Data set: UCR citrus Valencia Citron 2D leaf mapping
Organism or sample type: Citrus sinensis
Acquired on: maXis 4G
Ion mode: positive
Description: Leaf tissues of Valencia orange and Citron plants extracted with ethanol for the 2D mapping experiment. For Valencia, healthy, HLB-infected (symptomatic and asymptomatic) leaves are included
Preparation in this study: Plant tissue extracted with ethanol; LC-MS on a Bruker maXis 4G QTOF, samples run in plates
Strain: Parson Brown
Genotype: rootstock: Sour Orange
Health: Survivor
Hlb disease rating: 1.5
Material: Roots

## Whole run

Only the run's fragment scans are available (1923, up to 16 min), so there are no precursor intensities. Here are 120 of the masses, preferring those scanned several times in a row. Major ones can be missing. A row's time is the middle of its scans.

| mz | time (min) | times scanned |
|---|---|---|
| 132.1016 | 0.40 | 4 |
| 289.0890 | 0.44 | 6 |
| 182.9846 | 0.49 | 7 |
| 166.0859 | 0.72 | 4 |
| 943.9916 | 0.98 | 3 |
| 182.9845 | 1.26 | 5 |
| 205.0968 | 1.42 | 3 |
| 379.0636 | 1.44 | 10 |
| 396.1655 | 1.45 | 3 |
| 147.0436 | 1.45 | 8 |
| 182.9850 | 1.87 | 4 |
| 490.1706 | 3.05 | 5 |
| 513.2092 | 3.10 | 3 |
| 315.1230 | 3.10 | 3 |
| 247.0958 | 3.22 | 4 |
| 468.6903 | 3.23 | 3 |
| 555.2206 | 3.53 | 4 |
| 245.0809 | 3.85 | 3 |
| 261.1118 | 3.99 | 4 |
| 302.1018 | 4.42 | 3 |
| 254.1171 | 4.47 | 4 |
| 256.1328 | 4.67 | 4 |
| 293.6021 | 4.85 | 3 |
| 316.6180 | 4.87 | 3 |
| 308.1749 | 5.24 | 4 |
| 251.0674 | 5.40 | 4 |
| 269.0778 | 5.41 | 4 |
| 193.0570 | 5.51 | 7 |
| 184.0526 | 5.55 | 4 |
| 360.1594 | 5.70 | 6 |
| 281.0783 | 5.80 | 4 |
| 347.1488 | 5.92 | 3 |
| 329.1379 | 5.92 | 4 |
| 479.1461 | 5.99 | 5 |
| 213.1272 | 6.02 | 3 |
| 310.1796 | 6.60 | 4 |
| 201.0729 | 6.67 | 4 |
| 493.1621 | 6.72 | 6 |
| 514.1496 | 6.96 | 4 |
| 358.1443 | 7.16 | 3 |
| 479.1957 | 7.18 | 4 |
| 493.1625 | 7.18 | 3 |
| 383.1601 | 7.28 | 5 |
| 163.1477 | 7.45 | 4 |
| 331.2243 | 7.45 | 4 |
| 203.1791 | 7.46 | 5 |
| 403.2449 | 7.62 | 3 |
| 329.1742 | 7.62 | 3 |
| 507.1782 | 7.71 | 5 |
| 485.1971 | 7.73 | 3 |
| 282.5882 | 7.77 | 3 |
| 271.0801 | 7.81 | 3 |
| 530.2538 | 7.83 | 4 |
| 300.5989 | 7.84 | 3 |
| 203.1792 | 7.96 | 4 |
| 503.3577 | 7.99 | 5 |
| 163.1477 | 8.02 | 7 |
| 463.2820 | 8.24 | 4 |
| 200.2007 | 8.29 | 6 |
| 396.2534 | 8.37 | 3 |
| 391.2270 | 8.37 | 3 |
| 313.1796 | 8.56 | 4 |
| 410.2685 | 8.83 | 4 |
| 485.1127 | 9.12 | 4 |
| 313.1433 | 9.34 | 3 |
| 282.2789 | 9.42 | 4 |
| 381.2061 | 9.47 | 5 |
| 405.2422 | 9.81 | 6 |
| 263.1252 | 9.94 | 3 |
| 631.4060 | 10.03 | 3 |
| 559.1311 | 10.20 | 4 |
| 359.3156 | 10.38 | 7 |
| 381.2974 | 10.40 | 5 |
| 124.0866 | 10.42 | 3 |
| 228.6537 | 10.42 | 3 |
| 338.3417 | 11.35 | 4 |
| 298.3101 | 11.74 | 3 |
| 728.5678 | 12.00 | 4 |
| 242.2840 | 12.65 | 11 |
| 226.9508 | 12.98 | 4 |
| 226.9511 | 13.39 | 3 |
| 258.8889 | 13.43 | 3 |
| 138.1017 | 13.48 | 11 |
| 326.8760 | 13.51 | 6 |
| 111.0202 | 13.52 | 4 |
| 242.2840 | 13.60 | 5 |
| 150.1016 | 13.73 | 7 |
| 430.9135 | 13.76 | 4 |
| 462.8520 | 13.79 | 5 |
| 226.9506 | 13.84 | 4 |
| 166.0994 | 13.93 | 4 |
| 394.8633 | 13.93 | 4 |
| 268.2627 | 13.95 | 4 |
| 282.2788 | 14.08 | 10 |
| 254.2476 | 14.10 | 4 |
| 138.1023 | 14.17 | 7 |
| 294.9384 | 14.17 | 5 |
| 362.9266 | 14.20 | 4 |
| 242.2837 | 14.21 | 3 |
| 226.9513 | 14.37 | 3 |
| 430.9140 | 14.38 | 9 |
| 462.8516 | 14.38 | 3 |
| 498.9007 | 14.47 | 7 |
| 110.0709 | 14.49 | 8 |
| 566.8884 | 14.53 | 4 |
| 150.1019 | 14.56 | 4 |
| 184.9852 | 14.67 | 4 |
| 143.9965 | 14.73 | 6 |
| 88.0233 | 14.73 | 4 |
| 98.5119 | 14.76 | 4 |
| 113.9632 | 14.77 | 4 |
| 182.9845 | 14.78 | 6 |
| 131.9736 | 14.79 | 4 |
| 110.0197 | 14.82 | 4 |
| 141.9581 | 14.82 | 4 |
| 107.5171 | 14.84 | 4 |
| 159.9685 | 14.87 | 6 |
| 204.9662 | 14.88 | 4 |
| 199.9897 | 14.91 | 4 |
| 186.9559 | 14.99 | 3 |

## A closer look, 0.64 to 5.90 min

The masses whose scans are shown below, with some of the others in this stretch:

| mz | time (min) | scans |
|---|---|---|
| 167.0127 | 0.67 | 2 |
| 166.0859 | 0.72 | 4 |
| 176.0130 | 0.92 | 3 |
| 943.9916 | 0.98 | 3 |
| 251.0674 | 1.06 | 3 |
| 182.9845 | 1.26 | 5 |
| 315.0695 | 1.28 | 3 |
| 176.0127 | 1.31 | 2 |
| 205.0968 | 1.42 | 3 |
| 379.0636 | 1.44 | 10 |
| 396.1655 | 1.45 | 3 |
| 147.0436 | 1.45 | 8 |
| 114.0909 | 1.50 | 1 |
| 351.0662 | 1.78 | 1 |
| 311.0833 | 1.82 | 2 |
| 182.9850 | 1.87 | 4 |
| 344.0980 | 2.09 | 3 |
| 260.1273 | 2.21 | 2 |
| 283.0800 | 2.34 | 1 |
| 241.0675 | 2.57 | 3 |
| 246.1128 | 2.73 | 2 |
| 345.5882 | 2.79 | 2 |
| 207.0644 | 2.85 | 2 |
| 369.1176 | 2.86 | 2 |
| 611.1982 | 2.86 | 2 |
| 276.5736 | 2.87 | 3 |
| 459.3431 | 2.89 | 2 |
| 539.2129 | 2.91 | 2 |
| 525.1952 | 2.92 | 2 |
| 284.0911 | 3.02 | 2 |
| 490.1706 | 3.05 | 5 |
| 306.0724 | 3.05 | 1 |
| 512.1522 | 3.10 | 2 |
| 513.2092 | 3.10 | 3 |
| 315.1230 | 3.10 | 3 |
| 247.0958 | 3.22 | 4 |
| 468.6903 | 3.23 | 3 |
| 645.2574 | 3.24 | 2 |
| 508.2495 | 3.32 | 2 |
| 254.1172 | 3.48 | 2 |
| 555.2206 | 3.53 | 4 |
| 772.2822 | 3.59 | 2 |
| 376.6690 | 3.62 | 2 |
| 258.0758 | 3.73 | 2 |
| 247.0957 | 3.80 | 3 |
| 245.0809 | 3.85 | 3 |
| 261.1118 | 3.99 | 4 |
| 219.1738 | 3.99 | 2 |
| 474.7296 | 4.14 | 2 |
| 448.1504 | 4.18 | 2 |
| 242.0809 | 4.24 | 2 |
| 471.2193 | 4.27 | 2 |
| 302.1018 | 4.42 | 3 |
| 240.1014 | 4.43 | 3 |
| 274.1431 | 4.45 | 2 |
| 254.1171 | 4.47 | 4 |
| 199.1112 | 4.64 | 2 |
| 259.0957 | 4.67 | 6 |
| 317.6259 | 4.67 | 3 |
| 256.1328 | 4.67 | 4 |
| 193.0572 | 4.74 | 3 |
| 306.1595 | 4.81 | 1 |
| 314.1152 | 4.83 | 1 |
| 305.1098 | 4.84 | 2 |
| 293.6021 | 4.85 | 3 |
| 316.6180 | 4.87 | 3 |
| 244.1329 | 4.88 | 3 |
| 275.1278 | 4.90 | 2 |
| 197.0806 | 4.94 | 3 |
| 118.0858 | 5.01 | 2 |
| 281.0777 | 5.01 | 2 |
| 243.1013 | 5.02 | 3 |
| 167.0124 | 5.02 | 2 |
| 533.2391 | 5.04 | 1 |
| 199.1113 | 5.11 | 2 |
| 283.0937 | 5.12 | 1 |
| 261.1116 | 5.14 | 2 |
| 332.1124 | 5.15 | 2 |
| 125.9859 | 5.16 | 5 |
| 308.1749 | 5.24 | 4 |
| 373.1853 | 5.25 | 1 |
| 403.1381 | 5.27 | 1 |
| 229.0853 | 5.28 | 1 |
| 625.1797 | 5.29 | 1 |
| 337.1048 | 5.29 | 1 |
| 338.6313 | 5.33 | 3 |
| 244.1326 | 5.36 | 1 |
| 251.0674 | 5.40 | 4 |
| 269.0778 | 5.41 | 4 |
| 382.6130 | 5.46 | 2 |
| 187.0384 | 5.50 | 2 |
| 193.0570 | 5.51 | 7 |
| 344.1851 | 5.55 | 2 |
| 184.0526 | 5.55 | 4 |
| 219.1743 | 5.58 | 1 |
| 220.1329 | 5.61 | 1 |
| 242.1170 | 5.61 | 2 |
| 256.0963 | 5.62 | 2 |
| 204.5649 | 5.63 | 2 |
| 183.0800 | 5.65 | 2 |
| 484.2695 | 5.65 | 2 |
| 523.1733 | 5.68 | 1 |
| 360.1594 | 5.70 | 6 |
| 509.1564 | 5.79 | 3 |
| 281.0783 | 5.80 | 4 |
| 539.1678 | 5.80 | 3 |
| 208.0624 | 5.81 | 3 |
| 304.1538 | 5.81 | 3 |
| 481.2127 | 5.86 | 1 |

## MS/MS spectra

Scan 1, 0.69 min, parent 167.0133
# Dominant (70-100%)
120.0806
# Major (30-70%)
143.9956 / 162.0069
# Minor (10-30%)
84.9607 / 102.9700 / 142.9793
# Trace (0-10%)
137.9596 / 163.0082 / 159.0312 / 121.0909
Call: Probably not a sample metabolite as such: calcium adduct ion, CaC5H7N2O2+. This scan alone may not settle the call.

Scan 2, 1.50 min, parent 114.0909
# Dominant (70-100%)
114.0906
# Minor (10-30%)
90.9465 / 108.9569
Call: Ion formula C6H12NO+; adduct and structure open. This scan alone may not settle the call.

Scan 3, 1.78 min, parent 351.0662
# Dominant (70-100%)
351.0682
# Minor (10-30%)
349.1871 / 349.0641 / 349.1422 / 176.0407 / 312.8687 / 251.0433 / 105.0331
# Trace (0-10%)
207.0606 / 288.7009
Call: Best ion formula, uncertain: C14H16NaO9+. Another ion of the same compound would help confirm this.

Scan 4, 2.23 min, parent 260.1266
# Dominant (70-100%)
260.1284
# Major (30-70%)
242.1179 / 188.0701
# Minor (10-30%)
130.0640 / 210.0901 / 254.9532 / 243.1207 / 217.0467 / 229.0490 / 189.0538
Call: C15H18NO3+; most likely C15H17NO3 as [M+H]+. No structure assigned. This scan alone may not settle the call.
Peak assignments:
- 130.0640 C9H8N+
- 188.0701 C11H10NO2+ (C4H8O lost)
- 189.0538 C11H9O3+ (C4H9N lost)
- 210.0901 C14H12NO+
- 242.1179 C15H16NO2+ (H2O lost)
- 260.1284 precursor
Possible structures for C15H17NO3 [M+H]+ (probability):
- Ribalinine, Cn1c2c(c(=O)c3ccccc31)CC(O)C(C)(C)O2 0.31
- Cn1c(=O)c2c(c3ccccc31)OC(C)(C)C(O)C2 0.06
- Cn1c2c(c(=O)c3ccccc31)CC(C(C)(C)O)O2 0.04
- Cn1c(=O)c2c(c3ccccc31)OC(C(C)(C)O)C2 0.03
- none of these 0.56

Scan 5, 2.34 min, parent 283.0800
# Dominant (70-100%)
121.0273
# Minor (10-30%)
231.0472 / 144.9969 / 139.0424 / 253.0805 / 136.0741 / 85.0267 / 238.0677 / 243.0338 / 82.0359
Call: Ion formula C13H15O7+; adduct and structure open. This scan alone may not settle the call. Some main peaks are unassigned, so the spectrum may be mixed.

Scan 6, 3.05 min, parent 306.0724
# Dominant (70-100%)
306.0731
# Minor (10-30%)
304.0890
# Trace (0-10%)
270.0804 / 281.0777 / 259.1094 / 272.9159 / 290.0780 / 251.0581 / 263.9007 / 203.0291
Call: Ion formula C16H13NNaO4+; adduct and structure open. Another ion of the same compound would help confirm this.

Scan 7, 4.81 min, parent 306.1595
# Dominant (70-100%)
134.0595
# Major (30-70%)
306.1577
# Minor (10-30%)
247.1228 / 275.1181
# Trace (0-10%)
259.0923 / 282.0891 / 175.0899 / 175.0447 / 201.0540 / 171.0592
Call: C19H20N3O+; most likely C19H19N3O as [M+H]+. No structure assigned. This scan alone may not settle the call.
Peak assignments:
- 134.0595 C8H8NO+
- 247.1228 C17H15N2+ (C2H5NO lost)
- 275.1181 C18H15N2O+ (CH5N lost)
- 306.1577 precursor
Possible structures for C19H19N3O [M+H]+ (probability):
- CN1c2ccccc2C(=O)N2CCC3c4ccccc4NC3C21 0.21
- Goshuyuamide I, CNc1ccccc1C(=O)N1CCc2c([nH]c3ccccc23)C1 0.15
- Cc1cc(CNC(=O)c2ccc(C)c(N)c2)c2ccccc2n1 (in silico) 0.03
- none of these 0.61

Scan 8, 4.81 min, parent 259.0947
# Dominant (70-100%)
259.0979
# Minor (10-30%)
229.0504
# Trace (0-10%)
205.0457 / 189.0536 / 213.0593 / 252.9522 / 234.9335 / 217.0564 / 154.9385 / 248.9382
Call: Ion formula C15H15O4+; adduct and structure open. This scan alone may not settle the call.

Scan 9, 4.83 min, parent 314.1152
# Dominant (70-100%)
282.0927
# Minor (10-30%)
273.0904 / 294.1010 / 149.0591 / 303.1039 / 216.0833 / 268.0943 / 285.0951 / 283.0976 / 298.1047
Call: Candidate ion formulas, none certain: C21H16NO2+ 0.33. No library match.

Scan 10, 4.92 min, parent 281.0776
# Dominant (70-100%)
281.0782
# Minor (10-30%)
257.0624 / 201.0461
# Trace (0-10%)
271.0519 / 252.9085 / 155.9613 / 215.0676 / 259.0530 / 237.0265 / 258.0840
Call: Ion formula C15H14NaO4+; adduct and structure open. Another ion of the same compound would help confirm this.

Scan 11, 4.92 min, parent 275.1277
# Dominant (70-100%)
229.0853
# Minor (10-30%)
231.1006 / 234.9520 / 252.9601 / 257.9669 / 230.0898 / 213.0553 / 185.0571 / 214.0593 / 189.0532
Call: C16H19O4+; most likely C16H18O4 as [M+H]+. No structure assigned.
Peak assignments:
- 189.0532 C11H9O3+ (C5H10O lost)
- 213.0553 C13H9O3+
- 229.0853 C14H13O3+ (C2H6O lost)
- 231.1006 C14H15O3+ (C2H4O lost)
Possible structures for C16H18O4 [M+H]+ (probability):
- ethyl 1,4-dimethoxy-3-methylnaphthalene-2-carboxylate, CCOC(=O)c1c(C)c(OC)c2ccccc2c1OC 0.29
- none of these 0.71

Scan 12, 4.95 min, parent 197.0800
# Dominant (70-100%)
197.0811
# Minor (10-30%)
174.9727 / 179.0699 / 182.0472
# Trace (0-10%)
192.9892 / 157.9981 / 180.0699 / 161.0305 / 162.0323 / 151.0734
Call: Ion formula C10H13O4+; adduct and structure open. This scan alone may not settle the call.

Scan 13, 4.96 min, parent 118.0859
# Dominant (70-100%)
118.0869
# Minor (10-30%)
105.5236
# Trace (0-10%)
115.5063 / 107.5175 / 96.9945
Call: Ion formula C5H12NO2+; adduct and structure open. This scan alone may not settle the call.

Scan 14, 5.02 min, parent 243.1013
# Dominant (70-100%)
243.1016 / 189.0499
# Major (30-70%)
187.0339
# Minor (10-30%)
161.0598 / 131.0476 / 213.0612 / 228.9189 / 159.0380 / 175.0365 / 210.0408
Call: Ion formula C15H15O3+; adduct and structure open. Some main peaks are unassigned, so the spectrum may be mixed.

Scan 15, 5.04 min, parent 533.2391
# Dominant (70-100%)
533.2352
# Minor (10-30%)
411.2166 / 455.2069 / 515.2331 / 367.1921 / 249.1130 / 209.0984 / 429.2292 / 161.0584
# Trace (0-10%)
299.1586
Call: Best ion formula, uncertain: C28H37O10+.
Peak assignments:
- 161.0584 C10H9O2+
- 249.1130 C14H17O4+
- 367.1921 C23H27O4+
- 411.2166 C25H31O5+
- 429.2292 C25H33O6+
- 455.2069 C26H31O7+ (C2H6O3 lost)
- 533.2352 precursor

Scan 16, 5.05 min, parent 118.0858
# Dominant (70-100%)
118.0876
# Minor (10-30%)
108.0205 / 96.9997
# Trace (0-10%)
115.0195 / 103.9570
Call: Best ion formula, uncertain: C5H12NO2+.

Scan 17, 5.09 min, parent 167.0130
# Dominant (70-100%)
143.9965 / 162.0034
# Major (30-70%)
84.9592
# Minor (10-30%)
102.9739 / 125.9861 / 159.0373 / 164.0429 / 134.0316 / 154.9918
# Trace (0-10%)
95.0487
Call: Probably not a sample metabolite as such: calcium adduct ion, CaC5H7N2O2+.

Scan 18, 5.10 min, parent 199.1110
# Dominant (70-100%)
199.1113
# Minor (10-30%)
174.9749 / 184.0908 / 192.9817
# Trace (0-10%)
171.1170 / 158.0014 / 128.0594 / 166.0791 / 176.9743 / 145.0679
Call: Ion formula C14H15O+; adduct and structure open. This scan alone may not settle the call.

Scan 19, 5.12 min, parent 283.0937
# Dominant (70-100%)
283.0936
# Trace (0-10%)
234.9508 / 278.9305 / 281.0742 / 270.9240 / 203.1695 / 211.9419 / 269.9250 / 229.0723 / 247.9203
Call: Ion formula C15H16NaO4+; adduct and structure open. Another ion of the same compound would help confirm this.

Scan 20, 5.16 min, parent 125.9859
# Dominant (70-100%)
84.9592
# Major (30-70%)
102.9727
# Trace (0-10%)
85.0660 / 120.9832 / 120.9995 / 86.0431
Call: Probably not a sample metabolite as such: calcium adduct ion, CaC3H4NO2+.

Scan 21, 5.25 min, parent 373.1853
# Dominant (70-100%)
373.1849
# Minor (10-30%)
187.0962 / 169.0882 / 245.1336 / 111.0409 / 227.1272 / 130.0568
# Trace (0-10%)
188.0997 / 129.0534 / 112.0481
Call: Ion formula C18H29O8+; adduct and structure open. This scan alone may not settle the call.

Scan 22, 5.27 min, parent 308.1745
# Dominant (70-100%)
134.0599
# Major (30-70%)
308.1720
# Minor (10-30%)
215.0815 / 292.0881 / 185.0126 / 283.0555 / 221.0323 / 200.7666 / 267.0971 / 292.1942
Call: Best ion formula, uncertain: C19H22N3O+. This scan alone may not settle the call. Some main peaks are unassigned, so the spectrum may be mixed.

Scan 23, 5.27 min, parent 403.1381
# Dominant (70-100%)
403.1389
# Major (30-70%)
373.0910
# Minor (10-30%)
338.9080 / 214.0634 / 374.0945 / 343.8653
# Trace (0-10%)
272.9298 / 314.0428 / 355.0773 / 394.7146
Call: Best ion formula, uncertain: C21H23O8+.

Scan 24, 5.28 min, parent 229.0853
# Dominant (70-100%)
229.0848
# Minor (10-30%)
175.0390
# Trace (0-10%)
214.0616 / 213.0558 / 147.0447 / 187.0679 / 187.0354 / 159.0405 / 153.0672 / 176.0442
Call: Ion formula C14H13O3+; adduct and structure open.

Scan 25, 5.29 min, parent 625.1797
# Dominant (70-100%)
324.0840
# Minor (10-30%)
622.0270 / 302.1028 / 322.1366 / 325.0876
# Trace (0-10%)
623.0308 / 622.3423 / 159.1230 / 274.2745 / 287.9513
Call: Ion formula C32H30N2NaO10+; adduct and structure open. This scan alone may not settle the call.
Peak assignments:
- 302.1028 C16H16NO5+

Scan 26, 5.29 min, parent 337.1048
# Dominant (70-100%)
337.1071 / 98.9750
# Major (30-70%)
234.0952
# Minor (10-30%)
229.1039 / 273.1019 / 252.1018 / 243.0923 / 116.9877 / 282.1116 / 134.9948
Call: Best ion formula, uncertain: C18H18NaO5+. Another ion of the same compound would help confirm this. Some main peaks are unassigned, so the spectrum may be mixed.

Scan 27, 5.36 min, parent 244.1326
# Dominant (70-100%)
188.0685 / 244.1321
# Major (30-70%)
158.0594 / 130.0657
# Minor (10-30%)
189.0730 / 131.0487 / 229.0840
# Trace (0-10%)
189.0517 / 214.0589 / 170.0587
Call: Best ion formula, uncertain: C15H18NO2+. This scan alone may not settle the call.

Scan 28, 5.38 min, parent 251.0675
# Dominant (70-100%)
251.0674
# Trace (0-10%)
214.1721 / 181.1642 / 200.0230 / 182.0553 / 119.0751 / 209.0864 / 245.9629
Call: Best ion formula, uncertain: C14H12NaO3+. May be an in-source fragment.

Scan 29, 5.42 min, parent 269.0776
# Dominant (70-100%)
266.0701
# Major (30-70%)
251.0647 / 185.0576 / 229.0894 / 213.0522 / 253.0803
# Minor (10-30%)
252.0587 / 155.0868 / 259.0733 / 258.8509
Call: Best ion formula, uncertain: C14H14NaO4+. This scan alone may not settle the call. Some main peaks are unassigned, so the spectrum may be mixed.

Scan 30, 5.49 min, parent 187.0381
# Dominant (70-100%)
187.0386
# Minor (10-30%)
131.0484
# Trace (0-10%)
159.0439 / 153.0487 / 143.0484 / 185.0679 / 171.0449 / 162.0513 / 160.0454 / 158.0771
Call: C11H7O3+; most likely C11H6O3 as [M+H]+. No structure assigned. Likely class: Coumarins and derivatives. This scan alone may not settle the call.
Peak assignments:
- 131.0484 C9H7O+ (C2O2 lost)
- 143.0484 C10H7O+ (CO2 lost)
- 159.0439 C10H7O2+ (CO lost)
- 187.0386 precursor
Possible structures for C11H6O3 [M+H]+ (probability):
- angelicin, O=c1ccc2ccc3occc3c2o1 0.18
- Pseudoisopsoralen, O=c1ccc2ccc3ccoc3c2o1 0.09
- Psoralen, O=c1ccc2cc3ccoc3cc2o1 0.07
- pyrano[3,2-b][1]benzofuran-2-one, O=c1ccc2oc3ccccc3c2o1 0.07
- furo[2,3-f]chromen-9-one, O=c1ccoc2ccc3ccoc3c12 0.06
- none of these 0.53

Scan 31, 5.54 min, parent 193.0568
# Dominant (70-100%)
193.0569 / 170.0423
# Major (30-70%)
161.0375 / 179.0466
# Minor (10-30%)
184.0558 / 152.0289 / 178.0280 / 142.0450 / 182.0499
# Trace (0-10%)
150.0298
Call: Probably not a sample metabolite as such: calcium adduct ion, CaC6H17O2S+.

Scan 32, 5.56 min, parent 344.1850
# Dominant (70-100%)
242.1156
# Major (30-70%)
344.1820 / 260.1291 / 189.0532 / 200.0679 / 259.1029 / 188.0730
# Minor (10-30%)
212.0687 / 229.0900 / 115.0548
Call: Best ion formula, uncertain: C20H26NO4+.

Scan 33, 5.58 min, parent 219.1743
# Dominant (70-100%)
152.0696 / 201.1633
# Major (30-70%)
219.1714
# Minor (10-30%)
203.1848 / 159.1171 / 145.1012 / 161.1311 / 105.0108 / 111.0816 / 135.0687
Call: Losses from the precursor: H2O to 201.1633. Fragments with one fitting formula: 159.1171 C12H15+, 145.1012 C11H13+, 111.0816 C7H11O+. No formula scored well. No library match.

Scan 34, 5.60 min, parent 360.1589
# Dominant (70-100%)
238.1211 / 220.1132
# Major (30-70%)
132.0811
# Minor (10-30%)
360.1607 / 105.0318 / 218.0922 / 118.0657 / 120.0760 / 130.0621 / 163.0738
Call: [M+H]+ of C23H21NO3, probably (2,3-diphenylmorpholin-2-yl) benzoate, O=C(OC1(c2ccccc2)OCCNC1c1ccccc1)c1ccccc1.
Peak assignments:
- 118.0657 C8H8N+
- 132.0811 C9H10N+
- 163.0738 C10H11O2+
- 220.1132 C16H14N+
- 238.1211 C16H16NO+ (piece *C1(c2ccccc2)OCCNC1c1ccccc1)
- 360.1607 precursor
Possible structures for C23H21NO3 [M+H]+ (probability):
- (2,3-diphenylmorpholin-2-yl) benzoate, O=C(OC1(c2ccccc2)OCCNC1c1ccccc1)c1ccccc1 0.71
- none of these 0.29

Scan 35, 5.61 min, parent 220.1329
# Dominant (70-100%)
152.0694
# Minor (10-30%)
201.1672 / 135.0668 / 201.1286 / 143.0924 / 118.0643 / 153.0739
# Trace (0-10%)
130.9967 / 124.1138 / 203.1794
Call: Best ion formula, uncertain: C13H18NO2+. This scan alone may not settle the call.
Peak assignments:
- 118.0643 C8H8N+
- 152.0694 C8H10NO2+ (C5H8 lost)

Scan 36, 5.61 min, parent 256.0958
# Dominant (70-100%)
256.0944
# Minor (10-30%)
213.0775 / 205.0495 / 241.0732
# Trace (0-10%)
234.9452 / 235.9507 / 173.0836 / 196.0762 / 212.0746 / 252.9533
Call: Best ion formula, uncertain: C15H14NO3+.

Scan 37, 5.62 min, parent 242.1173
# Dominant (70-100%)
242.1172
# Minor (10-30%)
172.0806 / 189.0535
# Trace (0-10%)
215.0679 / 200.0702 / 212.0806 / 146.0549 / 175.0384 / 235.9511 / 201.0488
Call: Best ion formula, uncertain: C15H16NO2+.

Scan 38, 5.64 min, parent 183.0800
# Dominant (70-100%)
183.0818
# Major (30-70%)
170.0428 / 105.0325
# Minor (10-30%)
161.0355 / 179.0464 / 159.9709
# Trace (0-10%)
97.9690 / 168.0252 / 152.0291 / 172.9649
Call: Ion formula C13H11O+; adduct and structure open. This scan alone may not settle the call.

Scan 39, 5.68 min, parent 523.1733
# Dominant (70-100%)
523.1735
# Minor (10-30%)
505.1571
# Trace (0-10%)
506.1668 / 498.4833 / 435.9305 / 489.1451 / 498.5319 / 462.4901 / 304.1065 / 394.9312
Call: Best ion formula, uncertain: C30H28NaO7+. This scan alone may not settle the call.

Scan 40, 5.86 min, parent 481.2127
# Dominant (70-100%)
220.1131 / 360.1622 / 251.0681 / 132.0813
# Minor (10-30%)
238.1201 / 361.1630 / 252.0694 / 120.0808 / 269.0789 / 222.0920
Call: Fragments with one fitting formula: 132.0813 C9H10N+, 120.0808 C8H10N+. Often a marker: 120.0808 (phenylalanine immonium); isomers are possible. No formula scored well. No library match.

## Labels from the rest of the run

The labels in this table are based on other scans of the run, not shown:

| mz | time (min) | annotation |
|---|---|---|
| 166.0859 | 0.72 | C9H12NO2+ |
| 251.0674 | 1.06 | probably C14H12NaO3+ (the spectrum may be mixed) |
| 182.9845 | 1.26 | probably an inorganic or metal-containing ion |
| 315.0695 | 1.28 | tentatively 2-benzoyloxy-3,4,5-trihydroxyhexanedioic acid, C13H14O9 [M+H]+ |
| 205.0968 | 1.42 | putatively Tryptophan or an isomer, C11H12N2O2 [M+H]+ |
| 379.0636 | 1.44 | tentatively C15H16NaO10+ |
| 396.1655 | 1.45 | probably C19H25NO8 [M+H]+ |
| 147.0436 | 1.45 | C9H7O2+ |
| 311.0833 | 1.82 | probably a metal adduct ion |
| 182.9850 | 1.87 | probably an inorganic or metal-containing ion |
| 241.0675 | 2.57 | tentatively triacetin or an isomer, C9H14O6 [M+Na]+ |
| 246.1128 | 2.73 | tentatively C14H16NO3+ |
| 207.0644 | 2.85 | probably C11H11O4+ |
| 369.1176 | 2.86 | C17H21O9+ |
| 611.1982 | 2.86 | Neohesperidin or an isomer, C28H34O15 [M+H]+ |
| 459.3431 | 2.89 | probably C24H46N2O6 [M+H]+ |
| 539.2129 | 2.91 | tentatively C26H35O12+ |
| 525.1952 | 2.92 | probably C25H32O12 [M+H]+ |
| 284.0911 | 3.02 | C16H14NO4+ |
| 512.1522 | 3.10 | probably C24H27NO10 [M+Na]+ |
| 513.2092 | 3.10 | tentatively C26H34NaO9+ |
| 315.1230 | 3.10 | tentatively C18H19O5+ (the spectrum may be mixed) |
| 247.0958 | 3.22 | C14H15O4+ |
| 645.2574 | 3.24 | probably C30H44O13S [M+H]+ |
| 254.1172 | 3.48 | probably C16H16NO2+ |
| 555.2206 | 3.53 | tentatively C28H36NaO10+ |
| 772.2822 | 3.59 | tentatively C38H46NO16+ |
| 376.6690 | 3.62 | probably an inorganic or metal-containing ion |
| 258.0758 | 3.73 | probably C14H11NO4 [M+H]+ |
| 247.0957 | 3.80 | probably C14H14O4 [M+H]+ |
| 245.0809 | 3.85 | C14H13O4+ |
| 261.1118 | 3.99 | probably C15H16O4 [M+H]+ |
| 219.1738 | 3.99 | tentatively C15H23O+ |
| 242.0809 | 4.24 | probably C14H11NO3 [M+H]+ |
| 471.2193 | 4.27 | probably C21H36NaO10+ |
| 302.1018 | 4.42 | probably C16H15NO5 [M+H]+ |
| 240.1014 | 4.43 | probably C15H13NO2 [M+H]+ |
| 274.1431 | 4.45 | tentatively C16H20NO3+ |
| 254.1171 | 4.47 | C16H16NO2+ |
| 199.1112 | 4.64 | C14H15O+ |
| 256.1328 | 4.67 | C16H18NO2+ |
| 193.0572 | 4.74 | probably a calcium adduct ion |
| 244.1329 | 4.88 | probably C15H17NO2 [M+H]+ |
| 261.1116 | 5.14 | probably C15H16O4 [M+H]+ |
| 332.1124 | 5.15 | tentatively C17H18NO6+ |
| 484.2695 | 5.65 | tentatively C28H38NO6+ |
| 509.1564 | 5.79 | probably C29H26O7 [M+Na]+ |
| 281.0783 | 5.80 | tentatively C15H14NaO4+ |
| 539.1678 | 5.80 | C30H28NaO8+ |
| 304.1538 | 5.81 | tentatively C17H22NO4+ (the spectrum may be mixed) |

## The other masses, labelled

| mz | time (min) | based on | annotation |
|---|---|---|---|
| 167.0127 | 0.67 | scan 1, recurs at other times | probably a calcium adduct ion (perhaps background, or a peak's tail) |
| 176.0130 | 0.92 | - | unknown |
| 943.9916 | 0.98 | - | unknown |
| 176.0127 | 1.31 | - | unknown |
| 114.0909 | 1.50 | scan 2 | probably C6H12NO+ |
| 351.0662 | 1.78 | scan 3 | tentatively C14H16NaO9+ |
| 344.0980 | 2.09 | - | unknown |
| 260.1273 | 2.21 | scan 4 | probably C15H17NO3 [M+H]+ |
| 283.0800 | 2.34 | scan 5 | probably C13H15O7+ (the spectrum may be mixed) |
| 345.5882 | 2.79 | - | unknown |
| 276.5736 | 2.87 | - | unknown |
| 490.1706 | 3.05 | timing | probably [M+H]+ of the molecule that gives 512.1522 (C24H27NO10) |
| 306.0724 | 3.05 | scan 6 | probably C16H13NNaO4+ |
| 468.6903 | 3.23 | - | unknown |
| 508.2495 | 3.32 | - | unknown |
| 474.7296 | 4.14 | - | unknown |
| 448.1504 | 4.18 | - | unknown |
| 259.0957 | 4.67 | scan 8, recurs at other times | probably C15H15O4+ (perhaps background, or a peak's tail) |
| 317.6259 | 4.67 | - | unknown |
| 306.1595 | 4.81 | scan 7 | probably C19H19N3O [M+H]+ |
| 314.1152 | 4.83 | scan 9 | unknown |
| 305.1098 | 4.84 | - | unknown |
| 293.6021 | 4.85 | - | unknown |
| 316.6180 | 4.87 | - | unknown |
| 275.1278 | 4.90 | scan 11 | probably C16H18O4 [M+H]+ |
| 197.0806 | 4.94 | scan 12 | probably C10H13O4+ |
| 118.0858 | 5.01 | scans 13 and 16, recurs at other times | probably C5H12NO2+ (perhaps background, or a peak's tail) |
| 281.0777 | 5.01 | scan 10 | probably C15H14NaO4+ |
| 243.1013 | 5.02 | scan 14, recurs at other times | probably C15H15O3+ (the spectrum may be mixed) (perhaps background, or a peak's tail) |
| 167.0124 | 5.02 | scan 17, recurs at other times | probably a calcium adduct ion (perhaps background, or a peak's tail) |
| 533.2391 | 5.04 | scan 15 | tentatively C28H37O10+ |
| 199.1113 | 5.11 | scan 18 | probably C14H15O+ |
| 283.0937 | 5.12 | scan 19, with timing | probably [M+Na]+ of the molecule that gives 261.1116 (C15H16O4) |
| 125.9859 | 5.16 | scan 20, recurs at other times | probably a calcium adduct ion (perhaps background, or a peak's tail) |
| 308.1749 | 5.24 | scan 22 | tentatively C19H22N3O+ (the spectrum may be mixed) |
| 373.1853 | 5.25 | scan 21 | probably C18H29O8+ |
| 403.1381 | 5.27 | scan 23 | tentatively C21H23O8+ |
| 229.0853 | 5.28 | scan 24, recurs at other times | probably C14H13O3+ (perhaps background, or a peak's tail) |
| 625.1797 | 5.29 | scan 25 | probably C32H30N2NaO10+ |
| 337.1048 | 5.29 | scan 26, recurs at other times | tentatively C18H18NaO5+ (the spectrum may be mixed) (perhaps background, or a peak's tail) |
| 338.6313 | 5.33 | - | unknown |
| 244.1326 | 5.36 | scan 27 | tentatively C15H18NO2+ |
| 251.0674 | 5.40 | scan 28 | tentatively C14H12NaO3+ |
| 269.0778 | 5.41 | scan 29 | tentatively C14H14NaO4+ (the spectrum may be mixed) |
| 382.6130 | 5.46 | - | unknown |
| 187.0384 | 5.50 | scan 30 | probably C11H6O3 [M+H]+ |
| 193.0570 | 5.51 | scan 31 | probably a calcium adduct ion |
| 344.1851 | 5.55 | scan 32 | tentatively C20H26NO4+ |
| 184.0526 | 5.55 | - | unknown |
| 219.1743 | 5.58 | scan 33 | unknown |
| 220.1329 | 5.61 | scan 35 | tentatively C13H18NO2+ |
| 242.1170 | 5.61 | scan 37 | tentatively C15H16NO2+ |
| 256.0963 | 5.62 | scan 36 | tentatively C15H14NO3+ |
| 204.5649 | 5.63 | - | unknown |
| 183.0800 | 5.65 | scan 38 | probably C13H11O+ |
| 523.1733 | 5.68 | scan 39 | tentatively C30H28NaO7+ |
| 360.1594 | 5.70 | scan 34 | likely (2,3-diphenylmorpholin-2-yl) benzoate, C23H21NO3 [M+H]+ |
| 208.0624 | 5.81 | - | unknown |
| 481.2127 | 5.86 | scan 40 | unknown |

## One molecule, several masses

- At 3.10 min, 2 masses probably come from one molecule, C24H27NO10: 512.1522 [M+Na]+ and 490.1706 [M+H]+.
- At 5.14 min, 2 masses probably come from one molecule, C15H16O4: 261.1116 [M+H]+ and 283.0937 [M+Na]+.